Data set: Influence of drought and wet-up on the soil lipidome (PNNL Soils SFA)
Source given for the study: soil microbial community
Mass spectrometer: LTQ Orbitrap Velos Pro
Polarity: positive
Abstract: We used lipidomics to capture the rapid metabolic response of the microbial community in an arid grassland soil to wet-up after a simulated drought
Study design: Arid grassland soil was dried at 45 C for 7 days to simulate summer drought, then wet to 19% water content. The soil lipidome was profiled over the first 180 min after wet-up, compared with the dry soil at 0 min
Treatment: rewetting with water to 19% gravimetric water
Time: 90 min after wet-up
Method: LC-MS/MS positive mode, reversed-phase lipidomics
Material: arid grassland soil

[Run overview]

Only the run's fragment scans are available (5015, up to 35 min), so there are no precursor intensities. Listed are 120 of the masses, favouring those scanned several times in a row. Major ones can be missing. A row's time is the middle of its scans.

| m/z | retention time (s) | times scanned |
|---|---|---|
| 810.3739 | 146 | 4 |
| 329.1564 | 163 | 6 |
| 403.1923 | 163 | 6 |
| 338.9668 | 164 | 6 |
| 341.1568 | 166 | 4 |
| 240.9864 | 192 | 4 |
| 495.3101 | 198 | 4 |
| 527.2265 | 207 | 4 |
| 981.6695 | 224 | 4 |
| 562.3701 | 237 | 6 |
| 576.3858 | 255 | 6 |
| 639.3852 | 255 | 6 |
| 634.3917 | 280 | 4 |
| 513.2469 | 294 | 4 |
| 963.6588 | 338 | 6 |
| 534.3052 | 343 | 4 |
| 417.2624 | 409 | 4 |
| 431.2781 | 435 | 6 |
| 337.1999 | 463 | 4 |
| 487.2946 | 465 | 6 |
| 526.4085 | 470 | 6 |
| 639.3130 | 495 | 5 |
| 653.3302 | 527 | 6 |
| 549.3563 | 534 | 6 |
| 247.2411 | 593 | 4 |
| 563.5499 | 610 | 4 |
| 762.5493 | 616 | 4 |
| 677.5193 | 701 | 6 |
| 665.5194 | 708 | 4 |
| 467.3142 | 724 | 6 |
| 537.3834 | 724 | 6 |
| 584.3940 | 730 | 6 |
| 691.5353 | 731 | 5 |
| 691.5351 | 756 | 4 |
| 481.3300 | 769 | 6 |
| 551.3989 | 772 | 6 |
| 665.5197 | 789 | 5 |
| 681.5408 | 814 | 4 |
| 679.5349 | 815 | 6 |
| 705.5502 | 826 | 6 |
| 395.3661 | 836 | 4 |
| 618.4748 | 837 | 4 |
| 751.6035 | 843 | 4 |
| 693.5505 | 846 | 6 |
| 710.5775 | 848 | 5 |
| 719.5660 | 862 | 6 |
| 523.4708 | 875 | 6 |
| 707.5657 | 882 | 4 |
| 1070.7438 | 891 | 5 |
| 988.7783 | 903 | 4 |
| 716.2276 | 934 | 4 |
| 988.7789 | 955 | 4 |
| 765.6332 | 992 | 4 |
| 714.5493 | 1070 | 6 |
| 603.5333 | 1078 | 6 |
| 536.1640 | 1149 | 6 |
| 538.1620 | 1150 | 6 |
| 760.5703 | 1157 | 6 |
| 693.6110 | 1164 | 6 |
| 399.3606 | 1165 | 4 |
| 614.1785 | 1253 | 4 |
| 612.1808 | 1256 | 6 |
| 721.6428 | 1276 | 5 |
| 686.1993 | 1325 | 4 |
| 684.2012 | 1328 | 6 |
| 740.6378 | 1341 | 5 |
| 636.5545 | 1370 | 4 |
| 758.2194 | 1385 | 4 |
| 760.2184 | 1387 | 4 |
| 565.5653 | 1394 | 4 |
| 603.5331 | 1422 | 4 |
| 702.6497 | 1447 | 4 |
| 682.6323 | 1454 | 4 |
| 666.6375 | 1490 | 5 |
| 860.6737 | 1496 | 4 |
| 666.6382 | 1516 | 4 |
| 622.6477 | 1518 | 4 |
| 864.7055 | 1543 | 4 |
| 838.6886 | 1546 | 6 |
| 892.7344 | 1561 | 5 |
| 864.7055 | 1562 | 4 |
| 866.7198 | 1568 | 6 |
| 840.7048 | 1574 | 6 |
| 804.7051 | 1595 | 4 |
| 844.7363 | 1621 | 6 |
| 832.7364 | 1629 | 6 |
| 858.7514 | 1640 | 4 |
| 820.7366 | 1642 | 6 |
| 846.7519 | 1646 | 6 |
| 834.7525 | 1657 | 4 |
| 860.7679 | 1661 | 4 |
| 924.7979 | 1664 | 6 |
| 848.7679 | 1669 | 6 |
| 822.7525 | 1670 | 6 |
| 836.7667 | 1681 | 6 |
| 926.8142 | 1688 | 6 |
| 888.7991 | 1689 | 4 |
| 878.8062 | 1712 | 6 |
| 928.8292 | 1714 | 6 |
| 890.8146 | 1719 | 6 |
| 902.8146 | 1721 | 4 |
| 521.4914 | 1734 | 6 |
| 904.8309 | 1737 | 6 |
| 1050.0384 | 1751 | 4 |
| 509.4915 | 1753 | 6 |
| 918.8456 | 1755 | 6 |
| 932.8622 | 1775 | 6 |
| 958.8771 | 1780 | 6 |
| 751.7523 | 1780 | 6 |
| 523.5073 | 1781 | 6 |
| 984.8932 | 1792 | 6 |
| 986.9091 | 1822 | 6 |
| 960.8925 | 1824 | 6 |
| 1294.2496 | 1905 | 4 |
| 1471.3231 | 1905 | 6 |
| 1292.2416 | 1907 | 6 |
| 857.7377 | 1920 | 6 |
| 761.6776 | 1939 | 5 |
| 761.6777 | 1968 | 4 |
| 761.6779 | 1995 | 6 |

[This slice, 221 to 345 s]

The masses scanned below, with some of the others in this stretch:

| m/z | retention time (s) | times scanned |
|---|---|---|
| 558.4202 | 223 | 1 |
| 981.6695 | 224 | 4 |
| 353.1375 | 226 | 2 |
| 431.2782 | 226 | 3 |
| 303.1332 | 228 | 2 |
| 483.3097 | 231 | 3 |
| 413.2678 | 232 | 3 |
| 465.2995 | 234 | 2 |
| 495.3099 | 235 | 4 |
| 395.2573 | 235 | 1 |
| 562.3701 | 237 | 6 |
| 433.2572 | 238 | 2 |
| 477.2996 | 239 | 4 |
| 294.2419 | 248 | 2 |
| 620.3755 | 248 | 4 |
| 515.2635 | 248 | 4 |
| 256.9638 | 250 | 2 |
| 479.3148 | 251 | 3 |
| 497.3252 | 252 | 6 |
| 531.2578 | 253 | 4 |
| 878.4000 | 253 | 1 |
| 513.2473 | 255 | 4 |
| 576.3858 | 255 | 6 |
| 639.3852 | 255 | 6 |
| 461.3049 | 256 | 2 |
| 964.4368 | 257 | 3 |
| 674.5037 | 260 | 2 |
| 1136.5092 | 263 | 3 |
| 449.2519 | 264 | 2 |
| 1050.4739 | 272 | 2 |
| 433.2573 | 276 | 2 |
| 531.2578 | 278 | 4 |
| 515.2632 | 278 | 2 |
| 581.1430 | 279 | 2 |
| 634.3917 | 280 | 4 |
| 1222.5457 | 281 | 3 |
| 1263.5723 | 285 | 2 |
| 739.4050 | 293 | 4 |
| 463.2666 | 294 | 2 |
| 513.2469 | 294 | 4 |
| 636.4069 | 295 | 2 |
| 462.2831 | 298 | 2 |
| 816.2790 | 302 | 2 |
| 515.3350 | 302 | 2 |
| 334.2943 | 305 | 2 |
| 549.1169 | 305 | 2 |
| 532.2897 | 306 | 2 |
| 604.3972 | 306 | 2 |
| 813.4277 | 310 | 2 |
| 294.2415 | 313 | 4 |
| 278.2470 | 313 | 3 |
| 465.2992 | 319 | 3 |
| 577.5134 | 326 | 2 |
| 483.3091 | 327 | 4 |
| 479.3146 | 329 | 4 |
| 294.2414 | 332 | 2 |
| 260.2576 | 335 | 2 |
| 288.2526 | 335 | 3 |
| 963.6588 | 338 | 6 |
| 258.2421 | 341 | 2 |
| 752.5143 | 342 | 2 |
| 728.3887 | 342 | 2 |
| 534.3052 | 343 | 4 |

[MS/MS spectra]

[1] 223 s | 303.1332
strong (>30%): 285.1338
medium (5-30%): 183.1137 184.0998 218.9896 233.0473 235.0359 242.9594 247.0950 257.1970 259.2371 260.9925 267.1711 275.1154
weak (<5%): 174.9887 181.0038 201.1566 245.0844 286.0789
Tentative composition C16H19N2O4+. A better scan would help confirm this. Much of the strong signal is not assigned to this ion.

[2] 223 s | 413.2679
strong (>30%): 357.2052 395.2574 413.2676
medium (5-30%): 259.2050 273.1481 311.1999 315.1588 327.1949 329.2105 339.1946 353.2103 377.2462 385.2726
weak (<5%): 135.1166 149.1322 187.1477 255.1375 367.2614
The ion is C26H37O4+. Confidence 0.99.
Peak assignments: 149.1322: C11H17+; 259.2050: C18H27O+; 273.1481: C17H21O3+; 311.1999: C21H27O2+; 315.1588: C19H23O4+; 327.1949: C21H27O3+; 329.2105: C21H29O3+; 339.1946: C22H27O3+; 353.2103: C23H29O3+; 357.2052: C22H29O4+; 367.2614: C25H35O2+; 377.2462: C26H33O2+; 385.2726: C25H37O3+; 395.2574: C26H35O3+; 413.2676: C26H37O4+ precursor

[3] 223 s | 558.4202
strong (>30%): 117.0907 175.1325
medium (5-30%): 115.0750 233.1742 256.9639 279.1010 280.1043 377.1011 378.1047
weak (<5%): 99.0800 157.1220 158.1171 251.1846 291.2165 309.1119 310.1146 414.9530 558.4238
Likely PPG (9), CC(O)COC(C)COC(C)COC(C)COC(C)COC(C)COC(C)COC(C)COC(C)CO (C27H56O10, [M+NH4]+). Confidence 0.76.
Ranked candidates for C27H56O10 [M+NH4]+: PPG (9), CC(O)COC(C)COC(C)COC(C)COC(C)COC(C)COC(C)COC(C)COC(C)CO 76%; not listed 24%
Peak assignments: 115.0750: C6H11O2+; 117.0907: C6H13O2+; 175.1325: C9H19O3+; 233.1742: C12H25O4+; 291.2165: C15H31O5+; 558.4238: C27H60NO10+ precursor

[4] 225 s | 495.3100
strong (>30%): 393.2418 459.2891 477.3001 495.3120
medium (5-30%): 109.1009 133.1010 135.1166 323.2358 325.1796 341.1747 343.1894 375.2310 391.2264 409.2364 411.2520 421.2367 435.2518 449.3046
Tentative composition C31H43O5+. This ion alone may not settle the call. Confidence 0.65.
Peak assignments: 109.1009: C8H13+; 133.1010: C10H13+; 135.1166: C10H15+; 323.2358: C23H31O+; 325.1796: C21H25O3+; 341.1747: C21H25O4+; 343.1894: C21H27O4+; 375.2310: C26H31O2+; 391.2264: C26H31O3+; 393.2418: C26H33O3+; 409.2364: C26H33O4+; 411.2520: C26H35O4+; 421.2367: C27H33O4+; 435.2518: C28H35O4+; 449.3046: C30H41O3+; 459.2891: C31H39O3+; 477.3001: C31H41O4+; 495.3120: C31H43O5+ precursor

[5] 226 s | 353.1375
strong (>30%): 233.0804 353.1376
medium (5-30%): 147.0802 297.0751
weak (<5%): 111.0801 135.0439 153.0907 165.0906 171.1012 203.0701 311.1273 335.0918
The ion is C21H21O5+. Confidence 0.99.
Peak assignments: 147.0802: C10H11O+; 233.0804: C13H13O4+; 297.0751: C17H13O5+; 353.1376: C21H21O5+ precursor

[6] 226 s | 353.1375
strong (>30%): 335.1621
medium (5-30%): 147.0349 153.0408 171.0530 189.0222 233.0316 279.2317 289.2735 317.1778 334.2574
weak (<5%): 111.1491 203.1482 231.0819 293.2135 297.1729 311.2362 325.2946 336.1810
The ion is C21H21O5+. A better scan would help confirm this. Much of the strong signal is not assigned to this ion.

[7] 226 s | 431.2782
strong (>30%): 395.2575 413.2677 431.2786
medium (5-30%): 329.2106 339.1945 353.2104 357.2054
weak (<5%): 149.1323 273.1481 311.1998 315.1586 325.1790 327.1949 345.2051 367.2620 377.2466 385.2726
Level 3: related to the [M+H]+ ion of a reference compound, CC1CC2OC3(OC2C(C)(C)O)C1C1(C)CCC24CC25CCC(O)C(C)(C)C5CC=C4C1(C)C3O, with -C4H8 (-56.0626 Da). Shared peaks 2, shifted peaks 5. Ion C26H39O5+, neutral C26H38O5. The formula is firmer than the structure.
Peak assignments: 367.2620: C25H35O2+; 377.2466: C26H33O2+; 395.2575: C26H35O3+; 413.2677: C26H37O4+; 431.2786: C26H39O5+ precursor

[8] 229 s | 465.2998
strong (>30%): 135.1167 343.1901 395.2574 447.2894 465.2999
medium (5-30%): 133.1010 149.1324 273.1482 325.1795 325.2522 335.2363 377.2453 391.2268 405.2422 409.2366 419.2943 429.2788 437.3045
The ion is C30H41O4+. Confidence 0.92.
Peak assignments: 133.1010: C10H13+; 135.1167: C10H15+; 149.1324: C11H17+; 273.1482: C17H21O3+; 325.1795: C21H25O3+; 325.2522: C23H33O+; 335.2363: C24H31O+; 343.1901: C21H27O4+; 377.2453: C26H33O2+; 391.2268: C26H31O3+; 395.2574: C26H35O3+; 405.2422: C27H33O3+; 409.2366: C26H33O4+; 419.2943: C29H39O2+; 429.2788: C30H37O2+; 437.3045: C29H41O3+; 447.2894: C30H39O3+; 465.2999: C30H41O4+ precursor

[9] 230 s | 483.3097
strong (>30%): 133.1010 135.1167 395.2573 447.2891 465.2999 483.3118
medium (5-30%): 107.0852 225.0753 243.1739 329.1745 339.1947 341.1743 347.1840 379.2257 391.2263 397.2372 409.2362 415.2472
The ion is C30H43O5+. Confidence 1.00.
Peak assignments: 107.0852: C8H11+; 133.1010: C10H13+; 135.1167: C10H15+; 225.0753: C11H13O5+; 243.1739: C17H23O+; 329.1745: C20H25O4+; 339.1947: C22H27O3+; 341.1743: C21H25O4+; 347.1840: C20H27O5+; 379.2257: C25H31O3+; 395.2573: C26H35O3+; 397.2372: C25H33O4+; 409.2362: C26H33O4+; 415.2472: C25H35O5+; 447.2891: C30H39O3+; 465.2999: C30H41O4+; 483.3118: C30H43O5+ precursor

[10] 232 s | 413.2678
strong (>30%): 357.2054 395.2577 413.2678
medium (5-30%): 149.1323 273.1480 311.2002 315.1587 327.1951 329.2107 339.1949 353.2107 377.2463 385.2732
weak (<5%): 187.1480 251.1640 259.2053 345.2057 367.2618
The ion is C26H37O4+. Confidence 0.99.
Peak assignments: 149.1323: C11H17+; 187.1480: C14H19+; 251.1640: C15H23O3+; 259.2053: C18H27O+; 273.1480: C17H21O3+; 311.2002: C21H27O2+; 315.1587: C19H23O4+; 327.1951: C21H27O3+; 329.2107: C21H29O3+; 339.1949: C22H27O3+; 345.2057: C21H29O4+; 353.2107: C23H29O3+; 357.2054: C22H29O4+; 367.2618: C25H35O2+; 377.2463: C26H33O2+; 385.2732: C25H37O3+; 395.2577: C26H35O3+; 413.2678: C26H37O4+ precursor

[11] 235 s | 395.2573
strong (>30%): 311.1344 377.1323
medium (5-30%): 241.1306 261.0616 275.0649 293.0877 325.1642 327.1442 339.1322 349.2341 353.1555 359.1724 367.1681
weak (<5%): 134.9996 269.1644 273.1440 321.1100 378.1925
The ion is C26H35O3+. This ion alone may not settle the call. Much of the strong signal is not assigned to this ion.

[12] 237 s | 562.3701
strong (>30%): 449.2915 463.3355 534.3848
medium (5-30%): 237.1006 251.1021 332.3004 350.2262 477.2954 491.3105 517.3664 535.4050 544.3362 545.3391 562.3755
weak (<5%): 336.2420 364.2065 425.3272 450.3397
Tentative composition C28H48N7O5+. A better scan would help confirm this.

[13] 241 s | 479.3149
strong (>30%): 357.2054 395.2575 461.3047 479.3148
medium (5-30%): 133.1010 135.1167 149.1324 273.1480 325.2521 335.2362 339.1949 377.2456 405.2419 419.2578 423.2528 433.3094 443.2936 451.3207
The ion is C31H43O4+. This ion alone may not settle the call. Confidence 0.94.
Peak assignments: 133.1010: C10H13+; 135.1167: C10H15+; 149.1324: C11H17+; 273.1480: C17H21O3+; 325.2521: C23H33O+; 335.2362: C24H31O+; 339.1949: C22H27O3+; 357.2054: C22H29O4+; 377.2456: C26H33O2+; 395.2575: C26H35O3+; 405.2419: C27H33O3+; 419.2578: C28H35O3+; 423.2528: C27H35O4+; 433.3094: C30H41O2+; 443.2936: C31H39O2+; 451.3207: C30H43O3+; 461.3047: C31H41O3+; 479.3148: C31H43O4+ precursor

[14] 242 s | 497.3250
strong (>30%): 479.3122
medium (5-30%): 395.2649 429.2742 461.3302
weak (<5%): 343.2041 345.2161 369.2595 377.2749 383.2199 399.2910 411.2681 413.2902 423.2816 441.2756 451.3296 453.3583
The ion is C31H45O5+. A better scan would help confirm this. Confidence 0.97.
Peak assignments: 479.3122: C31H43O4+

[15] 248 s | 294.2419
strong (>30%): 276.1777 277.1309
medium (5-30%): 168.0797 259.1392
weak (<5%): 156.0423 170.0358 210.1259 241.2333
The ion is C18H32NO2+. A better scan would help confirm this. Much of the strong signal is not assigned to this ion.

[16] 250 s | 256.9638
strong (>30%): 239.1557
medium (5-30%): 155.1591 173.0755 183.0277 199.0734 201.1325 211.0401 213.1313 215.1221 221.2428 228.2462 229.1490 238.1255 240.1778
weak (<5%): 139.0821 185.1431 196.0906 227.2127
Likely inorganic or metal-containing ion. A better scan would help confirm this. Confidence 0.78.

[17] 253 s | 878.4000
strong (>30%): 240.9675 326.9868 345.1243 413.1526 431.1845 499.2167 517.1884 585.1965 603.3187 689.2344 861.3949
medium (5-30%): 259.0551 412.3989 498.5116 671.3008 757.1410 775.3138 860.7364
Tentative composition C40H64NO20+. This ion alone may not settle the call. Confidence 0.76.
Peak assignments: 413.1526: C30H21O2+; 431.1845: C27H27O5+; 499.2167: C24H35O11+; 517.1884: C23H33O13+; 603.3187: C26H51O15+; 689.2344: C26H43NO20+•; 775.3138: C39H51O16+; 861.3949: C40H63NO19+•

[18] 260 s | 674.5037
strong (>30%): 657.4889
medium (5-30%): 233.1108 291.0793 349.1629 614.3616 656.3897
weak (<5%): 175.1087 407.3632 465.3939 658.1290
The ion is C33H72NO12+. A better scan would help confirm this. Much of the strong signal is not assigned to this ion.

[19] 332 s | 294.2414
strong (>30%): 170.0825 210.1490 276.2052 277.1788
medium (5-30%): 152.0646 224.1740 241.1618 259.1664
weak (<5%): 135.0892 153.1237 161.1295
The ion is C18H32NO2+. A better scan would help confirm this. Much of the strong signal is not assigned to this ion.

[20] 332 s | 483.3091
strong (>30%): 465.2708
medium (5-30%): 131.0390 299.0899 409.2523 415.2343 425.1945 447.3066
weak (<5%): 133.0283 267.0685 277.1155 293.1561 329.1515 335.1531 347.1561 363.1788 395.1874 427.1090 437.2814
The ion is C30H43O5+. A better scan would help confirm this. Much of the strong signal is not assigned to this ion.

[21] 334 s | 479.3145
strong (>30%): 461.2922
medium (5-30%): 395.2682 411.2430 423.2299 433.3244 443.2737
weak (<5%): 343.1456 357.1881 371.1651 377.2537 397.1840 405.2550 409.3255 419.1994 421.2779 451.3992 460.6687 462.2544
Tentative composition C31H43O4+. This ion alone may not settle the call. Much of the strong signal is not assigned to this ion.

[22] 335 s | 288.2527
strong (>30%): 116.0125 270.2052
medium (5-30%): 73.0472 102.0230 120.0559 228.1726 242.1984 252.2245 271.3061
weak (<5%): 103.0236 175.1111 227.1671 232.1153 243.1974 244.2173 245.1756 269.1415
Tentative composition C16H34NO3+. Much of the strong signal is not assigned to this ion.

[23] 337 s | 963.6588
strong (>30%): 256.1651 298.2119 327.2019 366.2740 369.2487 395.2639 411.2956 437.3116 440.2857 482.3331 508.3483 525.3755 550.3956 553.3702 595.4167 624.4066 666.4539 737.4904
C48H87N10O10+; most likely C24H43N5O5 as [2M+H]+. No structure assigned. This ion alone may not settle the call. Confidence 0.83.
Peak assignments: 256.1651: C12H22N3O3+; 298.2119: C15H28N3O3+; 366.2740: C20H36N3O3+

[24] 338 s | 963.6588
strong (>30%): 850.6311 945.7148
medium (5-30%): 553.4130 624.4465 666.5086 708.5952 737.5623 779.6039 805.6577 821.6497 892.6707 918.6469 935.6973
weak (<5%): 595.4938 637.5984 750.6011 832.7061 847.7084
Tentative composition C48H87N10O10+. This ion alone may not settle the call.

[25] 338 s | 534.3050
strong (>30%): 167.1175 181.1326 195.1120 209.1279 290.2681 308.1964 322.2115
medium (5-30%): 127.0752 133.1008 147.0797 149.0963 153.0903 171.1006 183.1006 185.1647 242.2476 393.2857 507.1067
Tentative composition C29H44NO8+. The call may need more than this one scan. Confidence 0.57.
Peak assignments: 127.0752: C7H11O2+; 133.1008: C10H13+; 147.0797: C10H11O+; 149.0963: C10H13O+; 153.0903: C9H13O2+; 171.1006: C9H15O3+; 183.1006: C10H15O3+; 242.2476: C15H32NO+; 290.2681: C16H36NO3+; 308.1964: C18H28O4+•; 322.2115: C19H30O4+•

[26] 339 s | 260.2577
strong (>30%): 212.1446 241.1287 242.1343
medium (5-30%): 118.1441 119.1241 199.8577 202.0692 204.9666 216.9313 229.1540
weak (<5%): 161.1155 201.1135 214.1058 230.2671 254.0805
Tentative composition C15H34NO2+. Much of the strong signal is not assigned to this ion.

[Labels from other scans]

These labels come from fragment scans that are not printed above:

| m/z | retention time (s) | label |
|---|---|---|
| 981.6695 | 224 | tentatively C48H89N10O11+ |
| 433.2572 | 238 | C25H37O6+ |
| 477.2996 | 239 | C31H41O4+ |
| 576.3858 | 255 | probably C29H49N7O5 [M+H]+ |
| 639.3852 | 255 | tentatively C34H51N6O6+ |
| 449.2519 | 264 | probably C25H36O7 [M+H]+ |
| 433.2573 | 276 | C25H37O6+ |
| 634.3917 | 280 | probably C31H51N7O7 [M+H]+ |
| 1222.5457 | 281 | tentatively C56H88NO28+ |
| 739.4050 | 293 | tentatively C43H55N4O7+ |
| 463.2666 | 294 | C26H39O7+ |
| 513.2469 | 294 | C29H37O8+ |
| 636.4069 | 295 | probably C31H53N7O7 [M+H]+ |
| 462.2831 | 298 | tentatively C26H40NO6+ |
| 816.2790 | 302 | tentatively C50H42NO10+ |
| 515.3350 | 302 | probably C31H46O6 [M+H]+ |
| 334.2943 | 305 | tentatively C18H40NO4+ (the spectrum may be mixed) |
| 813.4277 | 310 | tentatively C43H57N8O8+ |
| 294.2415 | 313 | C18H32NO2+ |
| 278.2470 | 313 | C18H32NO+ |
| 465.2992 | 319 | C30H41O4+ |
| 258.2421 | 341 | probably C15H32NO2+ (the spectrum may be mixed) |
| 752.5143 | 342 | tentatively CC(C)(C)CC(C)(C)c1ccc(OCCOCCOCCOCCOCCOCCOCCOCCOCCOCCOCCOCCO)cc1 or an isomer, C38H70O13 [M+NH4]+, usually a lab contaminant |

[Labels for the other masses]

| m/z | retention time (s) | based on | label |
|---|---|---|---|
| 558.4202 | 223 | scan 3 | likely PPG (9), C27H56O10 [M+NH4]+, usually a lab contaminant |
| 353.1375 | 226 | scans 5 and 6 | C21H21O5+ |
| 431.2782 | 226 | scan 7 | probably C26H38O5 [M+H]+ |
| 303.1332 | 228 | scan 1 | tentatively C16H19N2O4+ (the spectrum may be mixed) |
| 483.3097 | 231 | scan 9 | C30H43O5+ |
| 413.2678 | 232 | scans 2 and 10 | C26H37O4+ |
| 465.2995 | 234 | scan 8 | C30H41O4+ |
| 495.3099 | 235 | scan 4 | tentatively C31H43O5+ |
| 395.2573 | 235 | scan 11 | probably C26H35O3+ (the spectrum may be mixed) |
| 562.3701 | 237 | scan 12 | tentatively C28H48N7O5+ |
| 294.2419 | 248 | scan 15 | probably C18H32NO2+ (the spectrum may be mixed) |
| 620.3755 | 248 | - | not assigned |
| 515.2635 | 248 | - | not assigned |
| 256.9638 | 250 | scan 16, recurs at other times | probably an inorganic or metal-containing ion (perhaps background, or a peak's tail) |
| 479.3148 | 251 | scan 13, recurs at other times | probably C31H43O4+ (perhaps background, or a peak's tail) |
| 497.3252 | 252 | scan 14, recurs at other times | probably C31H45O5+ (perhaps background, or a peak's tail) |
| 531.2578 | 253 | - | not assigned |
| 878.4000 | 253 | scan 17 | tentatively C40H64NO20+ |
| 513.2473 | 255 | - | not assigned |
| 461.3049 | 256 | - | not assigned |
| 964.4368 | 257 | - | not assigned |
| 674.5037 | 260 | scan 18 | probably C33H72NO12+ (the spectrum may be mixed) |
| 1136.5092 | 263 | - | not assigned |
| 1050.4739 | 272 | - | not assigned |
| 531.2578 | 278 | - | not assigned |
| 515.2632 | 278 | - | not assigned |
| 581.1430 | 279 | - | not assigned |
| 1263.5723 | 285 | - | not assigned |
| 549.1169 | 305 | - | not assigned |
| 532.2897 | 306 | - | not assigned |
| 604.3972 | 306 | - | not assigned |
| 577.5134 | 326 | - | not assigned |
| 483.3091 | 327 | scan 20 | probably C30H43O5+ (the spectrum may be mixed) |
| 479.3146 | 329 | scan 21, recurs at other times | tentatively C31H43O4+ (the spectrum may be mixed) (perhaps background, or a peak's tail) |
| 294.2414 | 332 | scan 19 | probably C18H32NO2+ (the spectrum may be mixed) |
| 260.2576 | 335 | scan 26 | tentatively C15H34NO2+ (the spectrum may be mixed) |
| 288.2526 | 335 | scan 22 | tentatively C16H34NO3+ (the spectrum may be mixed) |
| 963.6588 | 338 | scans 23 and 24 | probably C24H43N5O5 [2M+H]+ |
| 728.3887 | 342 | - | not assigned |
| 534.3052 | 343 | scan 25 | tentatively C29H44NO8+ |